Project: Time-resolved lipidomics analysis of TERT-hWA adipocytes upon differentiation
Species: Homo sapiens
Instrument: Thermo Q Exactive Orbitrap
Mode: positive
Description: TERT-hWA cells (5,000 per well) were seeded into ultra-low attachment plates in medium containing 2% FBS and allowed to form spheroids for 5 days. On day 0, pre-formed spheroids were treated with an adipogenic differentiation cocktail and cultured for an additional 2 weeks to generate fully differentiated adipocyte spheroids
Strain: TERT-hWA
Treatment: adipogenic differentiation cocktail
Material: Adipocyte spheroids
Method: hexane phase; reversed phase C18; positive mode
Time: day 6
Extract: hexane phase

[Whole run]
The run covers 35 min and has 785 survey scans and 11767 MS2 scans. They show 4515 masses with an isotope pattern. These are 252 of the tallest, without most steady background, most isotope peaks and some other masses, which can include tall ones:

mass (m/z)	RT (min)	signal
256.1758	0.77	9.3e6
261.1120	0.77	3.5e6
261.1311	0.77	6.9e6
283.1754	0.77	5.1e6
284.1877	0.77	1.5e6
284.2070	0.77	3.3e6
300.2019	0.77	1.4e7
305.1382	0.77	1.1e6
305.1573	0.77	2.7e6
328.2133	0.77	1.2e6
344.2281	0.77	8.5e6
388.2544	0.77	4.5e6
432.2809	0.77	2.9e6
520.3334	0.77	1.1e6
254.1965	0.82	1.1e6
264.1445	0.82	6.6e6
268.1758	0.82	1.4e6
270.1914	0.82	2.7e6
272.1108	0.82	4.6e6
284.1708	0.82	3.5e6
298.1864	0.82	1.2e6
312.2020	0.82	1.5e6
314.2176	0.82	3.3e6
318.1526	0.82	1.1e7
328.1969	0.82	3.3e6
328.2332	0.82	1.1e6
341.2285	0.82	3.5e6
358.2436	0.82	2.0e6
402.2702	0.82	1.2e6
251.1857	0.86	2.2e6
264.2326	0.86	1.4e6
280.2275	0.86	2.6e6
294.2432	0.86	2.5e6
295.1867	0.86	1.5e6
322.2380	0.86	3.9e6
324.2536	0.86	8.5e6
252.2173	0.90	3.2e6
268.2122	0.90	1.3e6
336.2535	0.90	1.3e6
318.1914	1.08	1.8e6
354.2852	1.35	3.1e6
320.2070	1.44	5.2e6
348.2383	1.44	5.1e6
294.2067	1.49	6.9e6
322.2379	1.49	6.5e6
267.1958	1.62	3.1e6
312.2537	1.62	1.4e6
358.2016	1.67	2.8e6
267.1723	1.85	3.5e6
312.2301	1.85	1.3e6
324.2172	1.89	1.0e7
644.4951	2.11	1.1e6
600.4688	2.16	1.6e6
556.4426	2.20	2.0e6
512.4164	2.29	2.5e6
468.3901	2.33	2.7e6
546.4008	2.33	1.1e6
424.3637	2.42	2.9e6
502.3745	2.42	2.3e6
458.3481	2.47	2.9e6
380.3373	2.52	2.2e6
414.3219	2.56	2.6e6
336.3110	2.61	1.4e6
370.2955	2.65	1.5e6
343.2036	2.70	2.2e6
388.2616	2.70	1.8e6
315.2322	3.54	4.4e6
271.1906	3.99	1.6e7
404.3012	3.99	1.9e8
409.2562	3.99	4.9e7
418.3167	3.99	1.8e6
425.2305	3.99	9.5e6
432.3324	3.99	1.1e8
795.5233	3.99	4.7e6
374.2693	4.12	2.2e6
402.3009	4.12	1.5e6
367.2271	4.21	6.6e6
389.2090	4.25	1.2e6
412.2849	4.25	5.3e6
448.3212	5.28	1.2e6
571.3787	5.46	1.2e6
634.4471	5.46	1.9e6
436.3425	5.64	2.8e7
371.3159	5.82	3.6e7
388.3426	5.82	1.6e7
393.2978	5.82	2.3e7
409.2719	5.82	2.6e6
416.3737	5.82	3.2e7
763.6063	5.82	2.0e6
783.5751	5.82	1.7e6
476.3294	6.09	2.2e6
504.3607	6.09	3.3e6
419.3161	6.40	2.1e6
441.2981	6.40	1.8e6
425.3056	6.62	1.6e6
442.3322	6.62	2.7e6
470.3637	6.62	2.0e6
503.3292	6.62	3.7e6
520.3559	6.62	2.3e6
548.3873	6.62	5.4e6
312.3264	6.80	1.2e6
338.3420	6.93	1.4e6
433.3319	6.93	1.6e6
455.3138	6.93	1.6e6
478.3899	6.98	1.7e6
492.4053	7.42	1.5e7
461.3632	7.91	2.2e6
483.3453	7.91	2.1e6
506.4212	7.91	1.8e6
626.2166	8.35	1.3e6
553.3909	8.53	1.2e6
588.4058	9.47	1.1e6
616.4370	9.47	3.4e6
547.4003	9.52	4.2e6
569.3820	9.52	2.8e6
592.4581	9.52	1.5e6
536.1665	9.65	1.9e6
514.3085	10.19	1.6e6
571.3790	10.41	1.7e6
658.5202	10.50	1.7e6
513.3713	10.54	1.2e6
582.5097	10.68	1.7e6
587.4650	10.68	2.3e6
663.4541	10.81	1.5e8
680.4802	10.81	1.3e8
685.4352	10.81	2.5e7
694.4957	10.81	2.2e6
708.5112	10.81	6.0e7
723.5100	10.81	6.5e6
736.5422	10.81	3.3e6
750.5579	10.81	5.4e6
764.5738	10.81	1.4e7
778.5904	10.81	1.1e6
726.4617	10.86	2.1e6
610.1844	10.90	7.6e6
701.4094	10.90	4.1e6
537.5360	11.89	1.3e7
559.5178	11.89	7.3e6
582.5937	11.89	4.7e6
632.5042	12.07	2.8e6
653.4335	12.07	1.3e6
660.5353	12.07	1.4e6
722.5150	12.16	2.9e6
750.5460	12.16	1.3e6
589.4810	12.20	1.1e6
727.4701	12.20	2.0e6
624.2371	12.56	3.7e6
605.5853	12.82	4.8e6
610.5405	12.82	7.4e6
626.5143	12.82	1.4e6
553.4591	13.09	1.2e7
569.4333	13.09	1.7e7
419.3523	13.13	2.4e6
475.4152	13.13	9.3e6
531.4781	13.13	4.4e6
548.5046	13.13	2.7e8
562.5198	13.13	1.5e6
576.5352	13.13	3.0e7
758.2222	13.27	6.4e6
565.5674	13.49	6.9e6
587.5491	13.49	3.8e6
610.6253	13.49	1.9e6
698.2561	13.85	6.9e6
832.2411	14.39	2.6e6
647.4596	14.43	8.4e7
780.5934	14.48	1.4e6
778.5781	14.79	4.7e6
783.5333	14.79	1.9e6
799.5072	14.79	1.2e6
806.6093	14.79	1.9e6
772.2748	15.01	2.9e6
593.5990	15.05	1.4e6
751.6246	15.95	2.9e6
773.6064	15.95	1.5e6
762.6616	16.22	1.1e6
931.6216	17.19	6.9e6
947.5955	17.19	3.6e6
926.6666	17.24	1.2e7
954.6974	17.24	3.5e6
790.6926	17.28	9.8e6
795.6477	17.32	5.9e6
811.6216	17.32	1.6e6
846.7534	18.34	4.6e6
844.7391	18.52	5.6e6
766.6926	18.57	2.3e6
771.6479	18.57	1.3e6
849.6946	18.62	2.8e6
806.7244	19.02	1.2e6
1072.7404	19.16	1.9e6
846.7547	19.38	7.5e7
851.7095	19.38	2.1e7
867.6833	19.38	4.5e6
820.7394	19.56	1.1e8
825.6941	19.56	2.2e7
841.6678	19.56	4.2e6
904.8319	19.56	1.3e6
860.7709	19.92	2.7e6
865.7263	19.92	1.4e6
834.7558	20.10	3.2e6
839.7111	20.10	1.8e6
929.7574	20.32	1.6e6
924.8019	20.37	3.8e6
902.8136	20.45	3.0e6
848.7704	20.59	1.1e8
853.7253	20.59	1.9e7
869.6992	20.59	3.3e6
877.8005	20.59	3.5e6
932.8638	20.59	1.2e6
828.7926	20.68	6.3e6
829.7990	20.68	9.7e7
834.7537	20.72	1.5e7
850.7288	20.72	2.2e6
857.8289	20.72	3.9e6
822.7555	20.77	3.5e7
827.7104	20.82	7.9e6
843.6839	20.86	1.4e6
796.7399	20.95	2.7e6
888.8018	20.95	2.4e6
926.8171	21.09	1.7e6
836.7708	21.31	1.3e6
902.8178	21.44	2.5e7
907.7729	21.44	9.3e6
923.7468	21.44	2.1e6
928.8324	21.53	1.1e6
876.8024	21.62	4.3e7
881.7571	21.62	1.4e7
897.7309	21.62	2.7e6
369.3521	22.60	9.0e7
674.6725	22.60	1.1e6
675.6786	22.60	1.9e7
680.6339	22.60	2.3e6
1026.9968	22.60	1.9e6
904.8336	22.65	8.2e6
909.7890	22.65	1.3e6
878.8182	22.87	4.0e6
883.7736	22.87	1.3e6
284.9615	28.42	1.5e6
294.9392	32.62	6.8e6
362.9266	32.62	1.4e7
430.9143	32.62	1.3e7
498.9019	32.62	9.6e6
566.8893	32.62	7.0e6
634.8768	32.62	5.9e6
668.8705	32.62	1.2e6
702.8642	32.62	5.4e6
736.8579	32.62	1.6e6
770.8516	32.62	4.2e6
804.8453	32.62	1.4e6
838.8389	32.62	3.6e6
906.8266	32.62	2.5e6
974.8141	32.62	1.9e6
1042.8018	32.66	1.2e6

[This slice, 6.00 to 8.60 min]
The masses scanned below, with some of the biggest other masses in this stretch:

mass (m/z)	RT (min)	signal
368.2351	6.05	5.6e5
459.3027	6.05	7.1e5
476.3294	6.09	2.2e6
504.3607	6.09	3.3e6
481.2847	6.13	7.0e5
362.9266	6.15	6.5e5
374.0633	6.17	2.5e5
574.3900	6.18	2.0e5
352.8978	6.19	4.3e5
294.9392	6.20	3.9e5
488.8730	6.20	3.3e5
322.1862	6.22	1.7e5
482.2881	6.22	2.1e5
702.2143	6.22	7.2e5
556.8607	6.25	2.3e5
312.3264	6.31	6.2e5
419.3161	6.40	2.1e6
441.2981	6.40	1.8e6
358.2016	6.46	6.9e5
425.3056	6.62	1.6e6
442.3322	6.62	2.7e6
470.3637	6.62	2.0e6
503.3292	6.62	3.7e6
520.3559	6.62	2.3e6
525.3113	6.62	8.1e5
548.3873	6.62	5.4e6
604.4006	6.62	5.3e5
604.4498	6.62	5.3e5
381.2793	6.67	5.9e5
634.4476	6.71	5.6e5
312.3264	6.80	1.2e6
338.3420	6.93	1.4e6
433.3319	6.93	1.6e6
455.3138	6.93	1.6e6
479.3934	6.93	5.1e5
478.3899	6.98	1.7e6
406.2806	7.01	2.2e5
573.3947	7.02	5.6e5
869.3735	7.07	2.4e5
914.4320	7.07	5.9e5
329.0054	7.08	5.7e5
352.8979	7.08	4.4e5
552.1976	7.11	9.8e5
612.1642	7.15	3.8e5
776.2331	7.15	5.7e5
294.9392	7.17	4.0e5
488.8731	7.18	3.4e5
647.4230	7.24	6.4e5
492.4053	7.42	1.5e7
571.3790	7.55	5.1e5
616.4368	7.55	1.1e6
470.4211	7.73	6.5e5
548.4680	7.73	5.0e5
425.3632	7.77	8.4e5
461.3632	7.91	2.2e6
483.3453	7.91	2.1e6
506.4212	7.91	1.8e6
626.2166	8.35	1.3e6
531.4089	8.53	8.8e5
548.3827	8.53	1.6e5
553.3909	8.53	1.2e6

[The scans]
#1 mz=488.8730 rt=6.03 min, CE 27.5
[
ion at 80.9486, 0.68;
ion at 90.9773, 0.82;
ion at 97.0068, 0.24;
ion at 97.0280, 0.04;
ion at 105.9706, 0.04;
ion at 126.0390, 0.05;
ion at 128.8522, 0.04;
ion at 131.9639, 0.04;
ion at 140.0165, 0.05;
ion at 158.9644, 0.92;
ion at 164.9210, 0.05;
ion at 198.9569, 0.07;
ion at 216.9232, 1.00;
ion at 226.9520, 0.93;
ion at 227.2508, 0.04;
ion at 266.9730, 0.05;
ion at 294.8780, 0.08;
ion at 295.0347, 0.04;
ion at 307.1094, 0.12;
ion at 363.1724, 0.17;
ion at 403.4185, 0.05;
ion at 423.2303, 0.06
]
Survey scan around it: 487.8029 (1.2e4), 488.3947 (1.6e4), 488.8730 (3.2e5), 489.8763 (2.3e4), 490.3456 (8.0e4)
Reads as inorganic or metal-containing ion. Estimated probability 0.80.

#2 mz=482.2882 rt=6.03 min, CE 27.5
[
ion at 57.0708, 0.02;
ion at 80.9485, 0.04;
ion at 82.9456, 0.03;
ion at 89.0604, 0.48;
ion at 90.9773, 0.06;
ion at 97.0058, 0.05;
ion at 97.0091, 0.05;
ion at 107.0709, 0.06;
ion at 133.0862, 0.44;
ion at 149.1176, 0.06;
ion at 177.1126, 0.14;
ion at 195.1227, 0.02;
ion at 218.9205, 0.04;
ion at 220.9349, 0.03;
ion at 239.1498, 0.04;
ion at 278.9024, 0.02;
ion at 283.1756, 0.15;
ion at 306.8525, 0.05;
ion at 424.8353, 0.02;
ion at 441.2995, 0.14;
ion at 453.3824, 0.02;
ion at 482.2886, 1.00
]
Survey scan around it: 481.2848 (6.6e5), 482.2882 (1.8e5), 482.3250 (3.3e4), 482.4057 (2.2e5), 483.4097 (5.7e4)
Tentative composition C22H45NO8P+. The call may need more than this one scan. Estimated probability 0.72. The spectrum may be mixed.

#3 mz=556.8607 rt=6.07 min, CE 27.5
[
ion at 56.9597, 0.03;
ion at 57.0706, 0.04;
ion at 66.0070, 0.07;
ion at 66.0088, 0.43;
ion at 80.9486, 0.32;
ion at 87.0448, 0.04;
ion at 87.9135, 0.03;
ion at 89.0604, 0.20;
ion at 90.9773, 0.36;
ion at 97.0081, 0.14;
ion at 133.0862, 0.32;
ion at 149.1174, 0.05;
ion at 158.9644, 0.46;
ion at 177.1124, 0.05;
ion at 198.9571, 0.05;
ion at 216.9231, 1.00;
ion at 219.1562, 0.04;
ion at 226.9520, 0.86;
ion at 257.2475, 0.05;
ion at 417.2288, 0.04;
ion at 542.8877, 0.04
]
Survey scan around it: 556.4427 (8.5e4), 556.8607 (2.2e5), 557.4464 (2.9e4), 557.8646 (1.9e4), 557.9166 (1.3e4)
Reads as inorganic or metal-containing ion. Estimated probability 0.80.

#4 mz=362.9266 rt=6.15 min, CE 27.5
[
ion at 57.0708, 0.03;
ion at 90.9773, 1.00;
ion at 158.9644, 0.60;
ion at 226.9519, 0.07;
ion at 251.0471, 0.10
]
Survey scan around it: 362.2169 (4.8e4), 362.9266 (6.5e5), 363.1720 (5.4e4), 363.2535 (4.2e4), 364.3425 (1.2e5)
Reads as salt cluster ion. Estimated probability 0.94.

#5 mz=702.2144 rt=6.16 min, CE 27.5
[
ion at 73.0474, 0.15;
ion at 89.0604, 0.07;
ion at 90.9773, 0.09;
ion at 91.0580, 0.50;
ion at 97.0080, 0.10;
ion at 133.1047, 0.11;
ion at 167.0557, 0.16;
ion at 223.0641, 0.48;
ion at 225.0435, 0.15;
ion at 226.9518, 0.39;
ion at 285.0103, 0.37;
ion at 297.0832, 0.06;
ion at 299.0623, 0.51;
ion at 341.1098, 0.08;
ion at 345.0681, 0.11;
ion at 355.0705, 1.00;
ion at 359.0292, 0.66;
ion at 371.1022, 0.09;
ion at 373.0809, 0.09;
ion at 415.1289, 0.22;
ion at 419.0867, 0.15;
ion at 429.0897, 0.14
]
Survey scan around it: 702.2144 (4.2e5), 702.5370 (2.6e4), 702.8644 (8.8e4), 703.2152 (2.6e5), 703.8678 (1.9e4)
Reads as siloxane background ion. Estimated probability 0.95.

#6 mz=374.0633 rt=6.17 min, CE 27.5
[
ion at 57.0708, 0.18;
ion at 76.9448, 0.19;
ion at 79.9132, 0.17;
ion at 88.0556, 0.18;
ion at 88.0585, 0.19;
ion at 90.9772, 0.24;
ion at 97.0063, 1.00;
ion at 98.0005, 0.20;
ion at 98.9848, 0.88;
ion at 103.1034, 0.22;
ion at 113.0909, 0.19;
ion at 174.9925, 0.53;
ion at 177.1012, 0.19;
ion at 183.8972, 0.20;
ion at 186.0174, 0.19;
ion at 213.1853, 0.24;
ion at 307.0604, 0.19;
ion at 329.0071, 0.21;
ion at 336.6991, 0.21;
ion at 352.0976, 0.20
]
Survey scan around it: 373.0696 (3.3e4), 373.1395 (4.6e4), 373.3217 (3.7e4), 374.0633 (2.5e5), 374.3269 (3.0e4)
Reads as inorganic or metal-containing ion. A better scan would help confirm this. Estimated probability 0.78.

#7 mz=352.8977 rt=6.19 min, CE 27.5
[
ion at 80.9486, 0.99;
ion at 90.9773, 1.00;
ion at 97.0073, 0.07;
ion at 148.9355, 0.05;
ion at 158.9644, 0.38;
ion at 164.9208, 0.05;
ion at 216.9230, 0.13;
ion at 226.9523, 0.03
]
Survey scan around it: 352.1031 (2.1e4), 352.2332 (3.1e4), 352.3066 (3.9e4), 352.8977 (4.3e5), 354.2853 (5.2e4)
Reads as inorganic or metal-containing ion. Estimated probability 0.80.

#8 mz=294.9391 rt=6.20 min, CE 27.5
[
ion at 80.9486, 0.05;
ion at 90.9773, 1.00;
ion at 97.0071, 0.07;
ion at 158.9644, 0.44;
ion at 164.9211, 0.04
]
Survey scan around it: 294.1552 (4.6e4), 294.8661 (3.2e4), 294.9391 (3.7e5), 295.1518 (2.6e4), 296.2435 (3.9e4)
Reads as salt cluster ion. Estimated probability 0.80.

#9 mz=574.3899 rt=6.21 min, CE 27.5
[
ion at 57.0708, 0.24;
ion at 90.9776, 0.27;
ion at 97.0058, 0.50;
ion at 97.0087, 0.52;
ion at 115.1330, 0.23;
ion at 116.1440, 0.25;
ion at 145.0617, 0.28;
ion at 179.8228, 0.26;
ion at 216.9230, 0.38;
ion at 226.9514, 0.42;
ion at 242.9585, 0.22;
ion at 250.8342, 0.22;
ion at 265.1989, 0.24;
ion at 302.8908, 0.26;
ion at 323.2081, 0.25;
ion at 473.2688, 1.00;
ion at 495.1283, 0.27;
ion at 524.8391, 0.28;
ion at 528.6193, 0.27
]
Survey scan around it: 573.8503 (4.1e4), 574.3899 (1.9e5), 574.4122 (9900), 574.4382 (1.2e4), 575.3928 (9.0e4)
Small ions: 145.0617 C5H9N2O3+, 116.1440 C7H18N+. No formula scored well. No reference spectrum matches.

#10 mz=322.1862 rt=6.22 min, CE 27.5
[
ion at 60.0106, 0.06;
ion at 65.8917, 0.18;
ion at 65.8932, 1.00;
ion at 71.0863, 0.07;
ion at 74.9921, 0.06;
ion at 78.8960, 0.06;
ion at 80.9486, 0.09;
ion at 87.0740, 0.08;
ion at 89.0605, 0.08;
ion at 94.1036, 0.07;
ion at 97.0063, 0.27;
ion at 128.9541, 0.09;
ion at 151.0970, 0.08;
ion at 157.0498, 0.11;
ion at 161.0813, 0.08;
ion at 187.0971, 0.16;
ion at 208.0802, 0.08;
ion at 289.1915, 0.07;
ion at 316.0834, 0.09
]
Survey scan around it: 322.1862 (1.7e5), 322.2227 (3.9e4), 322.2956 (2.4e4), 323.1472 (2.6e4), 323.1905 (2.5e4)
Tentative composition C14H28NO7+. The call may need more than this one scan. Much of the strong signal is not assigned to this ion.

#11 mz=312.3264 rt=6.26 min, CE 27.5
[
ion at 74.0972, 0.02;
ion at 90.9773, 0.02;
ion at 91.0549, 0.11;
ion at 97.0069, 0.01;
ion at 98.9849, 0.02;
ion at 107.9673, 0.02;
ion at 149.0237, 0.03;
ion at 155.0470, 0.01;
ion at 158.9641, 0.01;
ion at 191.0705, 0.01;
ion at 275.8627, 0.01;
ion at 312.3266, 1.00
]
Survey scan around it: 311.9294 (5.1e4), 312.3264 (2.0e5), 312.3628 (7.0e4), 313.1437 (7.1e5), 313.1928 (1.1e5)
Small ions: 91.0549 C7H7+. Often a marker: 91.0549 (benzyl or tropylium); isomers are possible. Ranked ion formulas (unconfirmed): C20H42NO+, score 0.34. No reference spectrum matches. The spectrum may be mixed.

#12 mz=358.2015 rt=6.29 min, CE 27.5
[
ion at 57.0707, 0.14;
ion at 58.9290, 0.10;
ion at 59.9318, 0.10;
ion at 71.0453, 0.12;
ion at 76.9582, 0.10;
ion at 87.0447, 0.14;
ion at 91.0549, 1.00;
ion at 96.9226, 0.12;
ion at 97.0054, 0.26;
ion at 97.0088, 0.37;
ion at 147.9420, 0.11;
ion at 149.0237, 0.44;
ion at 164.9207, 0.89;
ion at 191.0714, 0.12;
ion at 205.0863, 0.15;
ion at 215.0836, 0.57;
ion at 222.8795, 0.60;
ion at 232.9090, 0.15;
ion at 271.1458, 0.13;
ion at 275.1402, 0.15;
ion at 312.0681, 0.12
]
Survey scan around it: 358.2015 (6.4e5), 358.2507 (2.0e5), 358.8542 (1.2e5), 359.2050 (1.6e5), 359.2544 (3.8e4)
Tentative composition C21H28NO4+. The call may need more than this one scan. Much of the strong signal is not assigned to this ion.

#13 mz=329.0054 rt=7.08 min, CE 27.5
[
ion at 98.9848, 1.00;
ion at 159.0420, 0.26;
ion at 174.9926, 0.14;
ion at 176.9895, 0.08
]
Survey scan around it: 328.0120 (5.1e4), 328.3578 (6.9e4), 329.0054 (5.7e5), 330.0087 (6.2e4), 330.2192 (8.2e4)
Tentative composition C9H19Cl3O4P+. What was isolated is the M+2 isotope of that ion.

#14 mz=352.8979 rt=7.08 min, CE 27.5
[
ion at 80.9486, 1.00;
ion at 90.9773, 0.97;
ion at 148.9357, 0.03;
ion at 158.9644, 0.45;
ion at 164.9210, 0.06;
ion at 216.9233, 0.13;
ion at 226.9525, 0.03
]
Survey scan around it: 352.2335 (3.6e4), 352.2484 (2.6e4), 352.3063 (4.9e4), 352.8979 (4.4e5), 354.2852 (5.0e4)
Reads as inorganic or metal-containing ion. Estimated probability 0.80.

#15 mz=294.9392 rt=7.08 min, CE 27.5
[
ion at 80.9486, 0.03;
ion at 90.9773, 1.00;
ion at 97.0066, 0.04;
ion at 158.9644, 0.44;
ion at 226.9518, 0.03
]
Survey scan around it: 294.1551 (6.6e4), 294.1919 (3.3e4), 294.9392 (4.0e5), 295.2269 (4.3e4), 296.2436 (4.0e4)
Reads as salt cluster ion. Estimated probability 0.80.

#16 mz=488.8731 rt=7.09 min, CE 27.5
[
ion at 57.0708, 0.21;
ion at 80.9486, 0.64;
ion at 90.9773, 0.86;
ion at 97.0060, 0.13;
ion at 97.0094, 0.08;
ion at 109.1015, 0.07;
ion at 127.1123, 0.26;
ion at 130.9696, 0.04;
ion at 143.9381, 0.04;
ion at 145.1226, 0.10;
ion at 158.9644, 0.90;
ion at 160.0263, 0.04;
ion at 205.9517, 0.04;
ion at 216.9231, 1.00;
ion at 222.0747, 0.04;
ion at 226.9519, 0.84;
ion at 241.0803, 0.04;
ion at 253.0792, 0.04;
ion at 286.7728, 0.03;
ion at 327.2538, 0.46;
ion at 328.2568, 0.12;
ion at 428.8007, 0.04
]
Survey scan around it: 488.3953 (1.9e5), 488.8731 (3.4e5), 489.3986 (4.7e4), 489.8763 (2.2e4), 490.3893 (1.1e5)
Reads as inorganic or metal-containing ion. Estimated probability 0.80.

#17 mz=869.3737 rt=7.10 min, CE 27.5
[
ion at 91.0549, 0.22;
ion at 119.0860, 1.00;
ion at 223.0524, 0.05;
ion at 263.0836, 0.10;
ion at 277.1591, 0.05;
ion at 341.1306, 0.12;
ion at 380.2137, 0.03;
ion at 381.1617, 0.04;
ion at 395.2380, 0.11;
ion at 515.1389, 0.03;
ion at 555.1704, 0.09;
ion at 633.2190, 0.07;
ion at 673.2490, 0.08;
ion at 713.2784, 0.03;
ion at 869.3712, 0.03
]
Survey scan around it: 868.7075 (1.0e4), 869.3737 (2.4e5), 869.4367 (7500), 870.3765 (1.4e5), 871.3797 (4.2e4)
Ion C53H59O7P2+, likely [M+H]+ of C53H58O7P2; structure open. Estimated probability 0.79.
Ranked candidates for C53H58O7P2 [M+H]+: 0.15 CC(C)(c1ccccc1)c1ccc(OP2OCC3(CO2)COP(=O)(Oc2ccc(C(C)(C)c4ccccc4)cc2C(C)(C)c2ccccc2)OC3)c(C(C)(C)c2ccccc2)c1 (in silico); 0.85 not listed

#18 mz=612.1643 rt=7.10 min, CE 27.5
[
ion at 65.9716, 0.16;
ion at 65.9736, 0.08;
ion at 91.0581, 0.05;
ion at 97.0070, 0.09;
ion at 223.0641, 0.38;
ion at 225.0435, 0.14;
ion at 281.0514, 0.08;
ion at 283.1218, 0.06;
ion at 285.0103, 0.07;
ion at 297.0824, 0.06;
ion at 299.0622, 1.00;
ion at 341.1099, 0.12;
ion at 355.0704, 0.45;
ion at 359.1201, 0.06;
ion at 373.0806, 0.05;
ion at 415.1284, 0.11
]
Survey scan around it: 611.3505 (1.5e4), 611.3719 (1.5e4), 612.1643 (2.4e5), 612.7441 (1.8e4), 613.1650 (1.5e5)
Reads as siloxane background ion. Estimated probability 0.95.

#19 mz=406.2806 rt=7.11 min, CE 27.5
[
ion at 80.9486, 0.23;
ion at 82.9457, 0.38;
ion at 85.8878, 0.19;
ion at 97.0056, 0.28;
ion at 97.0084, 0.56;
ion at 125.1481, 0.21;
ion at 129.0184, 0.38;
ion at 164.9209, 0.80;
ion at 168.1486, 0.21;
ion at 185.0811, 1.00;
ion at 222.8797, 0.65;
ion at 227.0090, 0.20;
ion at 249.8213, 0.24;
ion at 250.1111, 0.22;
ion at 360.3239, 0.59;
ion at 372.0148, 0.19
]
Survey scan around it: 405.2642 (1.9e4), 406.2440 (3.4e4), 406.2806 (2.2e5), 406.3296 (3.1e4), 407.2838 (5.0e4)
Tentative composition C20H40NO7+. The call may need more than this one scan. Much of the strong signal is not assigned to this ion.

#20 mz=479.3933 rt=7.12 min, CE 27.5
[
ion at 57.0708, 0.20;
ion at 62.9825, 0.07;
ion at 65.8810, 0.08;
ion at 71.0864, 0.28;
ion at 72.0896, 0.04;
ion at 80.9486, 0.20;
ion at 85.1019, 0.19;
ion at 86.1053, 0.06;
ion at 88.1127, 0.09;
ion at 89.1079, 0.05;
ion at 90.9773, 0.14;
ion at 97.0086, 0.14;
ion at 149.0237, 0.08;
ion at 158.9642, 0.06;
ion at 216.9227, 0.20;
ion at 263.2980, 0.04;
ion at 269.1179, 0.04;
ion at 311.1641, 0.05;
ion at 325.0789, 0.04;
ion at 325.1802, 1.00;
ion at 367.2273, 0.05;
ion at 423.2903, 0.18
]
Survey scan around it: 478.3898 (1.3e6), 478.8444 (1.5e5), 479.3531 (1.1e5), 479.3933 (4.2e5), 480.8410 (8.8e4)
Tentative composition C29H52NO4+. What was isolated is the M+1 isotope of that ion.

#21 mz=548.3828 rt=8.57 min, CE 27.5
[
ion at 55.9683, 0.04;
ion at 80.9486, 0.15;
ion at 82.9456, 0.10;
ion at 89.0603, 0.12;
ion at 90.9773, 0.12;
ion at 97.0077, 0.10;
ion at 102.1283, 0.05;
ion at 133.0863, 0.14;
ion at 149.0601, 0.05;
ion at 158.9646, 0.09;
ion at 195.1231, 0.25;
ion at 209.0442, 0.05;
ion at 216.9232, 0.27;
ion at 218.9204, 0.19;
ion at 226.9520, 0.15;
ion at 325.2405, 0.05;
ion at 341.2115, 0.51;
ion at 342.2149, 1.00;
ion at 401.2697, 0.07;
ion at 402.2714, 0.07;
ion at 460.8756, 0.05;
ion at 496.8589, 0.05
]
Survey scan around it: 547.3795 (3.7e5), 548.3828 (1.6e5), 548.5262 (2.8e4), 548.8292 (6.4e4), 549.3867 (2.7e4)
Small ions: 133.0863 C6H13O3+, 89.0603 C4H9O2+. No formula scored well. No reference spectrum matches.

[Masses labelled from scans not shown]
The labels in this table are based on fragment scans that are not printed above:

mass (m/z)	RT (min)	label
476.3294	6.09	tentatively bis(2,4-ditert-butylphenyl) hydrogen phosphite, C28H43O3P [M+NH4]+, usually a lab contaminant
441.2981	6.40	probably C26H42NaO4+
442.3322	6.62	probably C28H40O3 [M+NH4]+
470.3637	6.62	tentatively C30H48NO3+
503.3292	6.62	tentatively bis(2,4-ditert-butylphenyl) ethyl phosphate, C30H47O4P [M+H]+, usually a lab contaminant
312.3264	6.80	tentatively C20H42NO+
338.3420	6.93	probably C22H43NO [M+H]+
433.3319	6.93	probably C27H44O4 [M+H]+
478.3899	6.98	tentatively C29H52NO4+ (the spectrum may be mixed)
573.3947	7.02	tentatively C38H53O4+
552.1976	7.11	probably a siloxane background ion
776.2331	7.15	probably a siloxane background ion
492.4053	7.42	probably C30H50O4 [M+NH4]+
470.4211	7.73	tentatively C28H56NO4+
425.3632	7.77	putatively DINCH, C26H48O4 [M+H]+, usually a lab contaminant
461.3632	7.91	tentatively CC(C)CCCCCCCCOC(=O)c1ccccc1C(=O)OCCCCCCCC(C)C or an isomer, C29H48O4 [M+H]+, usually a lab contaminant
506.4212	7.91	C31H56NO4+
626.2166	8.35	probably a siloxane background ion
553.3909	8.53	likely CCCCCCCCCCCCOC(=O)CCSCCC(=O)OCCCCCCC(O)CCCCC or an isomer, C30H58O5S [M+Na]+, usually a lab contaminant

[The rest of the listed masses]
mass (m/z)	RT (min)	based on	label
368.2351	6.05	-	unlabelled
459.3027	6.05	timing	probably [M+H]+ of the molecule that gives 476.3294 (C28H43O3P), usually a lab contaminant
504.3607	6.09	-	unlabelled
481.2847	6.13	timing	probably [M+Na]+ of the molecule that gives 476.3294 (C28H43O3P), usually a lab contaminant
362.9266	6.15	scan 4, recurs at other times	probably a salt cluster ion (perhaps background, or a peak's tail)
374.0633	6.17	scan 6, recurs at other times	probably an inorganic or metal-containing ion (perhaps background, or a peak's tail)
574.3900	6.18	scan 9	unlabelled
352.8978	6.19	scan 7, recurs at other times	probably an inorganic or metal-containing ion (perhaps background, or a peak's tail)
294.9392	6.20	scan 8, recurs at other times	probably a salt cluster ion (perhaps background, or a peak's tail)
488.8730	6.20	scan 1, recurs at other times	probably an inorganic or metal-containing ion (perhaps background, or a peak's tail)
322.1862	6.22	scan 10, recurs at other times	tentatively C14H28NO7+ (the spectrum may be mixed) (perhaps background, or a peak's tail)
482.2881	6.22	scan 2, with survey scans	probably an isotope peak of 481.2847, and not the ion that its scan alone suggests
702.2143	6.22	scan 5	probably a siloxane background ion
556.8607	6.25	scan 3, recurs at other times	probably an inorganic or metal-containing ion (perhaps background, or a peak's tail)
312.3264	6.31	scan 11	unlabelled
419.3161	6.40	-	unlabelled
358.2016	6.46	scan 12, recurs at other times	tentatively C21H28NO4+ (the spectrum may be mixed) (perhaps background, or a peak's tail)
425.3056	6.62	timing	probably [M+H]+ of the molecule that gives 442.3322 (C28H40O3)
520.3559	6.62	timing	probably [M+NH4]+ of the molecule that gives 503.3292 (tentatively bis(2,4-ditert-butylphenyl) ethyl phosphate), usually a lab contaminant
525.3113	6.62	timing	probably [M+Na]+ of the molecule that gives 503.3292 (tentatively bis(2,4-ditert-butylphenyl) ethyl phosphate), usually a lab contaminant
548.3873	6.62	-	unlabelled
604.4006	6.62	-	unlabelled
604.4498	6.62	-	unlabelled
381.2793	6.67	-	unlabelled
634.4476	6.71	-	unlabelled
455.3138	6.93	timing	probably [M+Na]+ of the molecule that gives 433.3319 (C27H44O4)
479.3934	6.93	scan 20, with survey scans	probably an isotope peak of 478.3899
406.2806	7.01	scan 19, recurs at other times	tentatively C20H40NO7+ (the spectrum may be mixed) (perhaps background, or a peak's tail)
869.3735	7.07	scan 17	probably C53H58O7P2 [M+H]+
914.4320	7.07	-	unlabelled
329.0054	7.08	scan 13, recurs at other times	perhaps an isotope peak of C9H19Cl3O4P+ (perhaps background, or a peak's tail)
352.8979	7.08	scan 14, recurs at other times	probably an inorganic or metal-containing ion (perhaps background, or a peak's tail)
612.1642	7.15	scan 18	probably a siloxane background ion
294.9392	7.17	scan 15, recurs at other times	probably a salt cluster ion (perhaps background, or a peak's tail)
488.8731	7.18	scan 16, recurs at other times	probably an inorganic or metal-containing ion (perhaps background, or a peak's tail)
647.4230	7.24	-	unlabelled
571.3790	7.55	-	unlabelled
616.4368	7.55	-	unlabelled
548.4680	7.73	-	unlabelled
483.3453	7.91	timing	probably [M+Na]+ of the molecule that gives 461.3632 (C29H48O4), usually a lab contaminant
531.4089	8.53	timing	probably [M+H]+ of the molecule that gives 553.3909 (likely CCCCCCCCCCCCOC(=O)CCSCCC(=O)OCCCCCCC(O)CCCCC or an isomer), usually a lab contaminant
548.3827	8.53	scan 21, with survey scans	probably an isotope peak of 547.3795

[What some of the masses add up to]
- At 6.09 min, 3 masses probably come from one molecule, tentatively bis(2,4-ditert-butylphenyl) hydrogen phosphite (C28H43O3P), usually a lab contaminant: 476.3294 [M+NH4]+, 459.3027 [M+H]+ and 481.2847 [M+Na]+.
- At 6.62 min, 3 masses probably come from one molecule, tentatively bis(2,4-ditert-butylphenyl) ethyl phosphate (C30H47O4P), usually a lab contaminant: 503.3292 [M+H]+, 525.3113 [M+Na]+ and 520.3559 [M+NH4]+.
- At 6.62 min, 2 masses probably come from one molecule, C28H40O3: 442.3322 [M+NH4]+ and 425.3056 [M+H]+.
- At 6.93 min, 2 masses probably come from one molecule, C27H44O4: 433.3319 [M+H]+ and 455.3138 [M+Na]+.
- At 7.91 min, 2 masses probably come from one molecule, tentatively CC(C)CCCCCCCCOC(=O)c1ccccc1C(=O)OCCCCCCCC(C)C or an isomer (C29H48O4), usually a lab contaminant: 461.3632 [M+H]+ and 483.3453 [M+Na]+.
- At 8.53 min, 2 masses probably come from one molecule, likely CCCCCCCCCCCCOC(=O)CCSCCC(=O)OCCCCCCC(O)CCCCC or an isomer (C30H58O5S), usually a lab contaminant: 553.3909 [M+Na]+ and 531.4089 [M+H]+.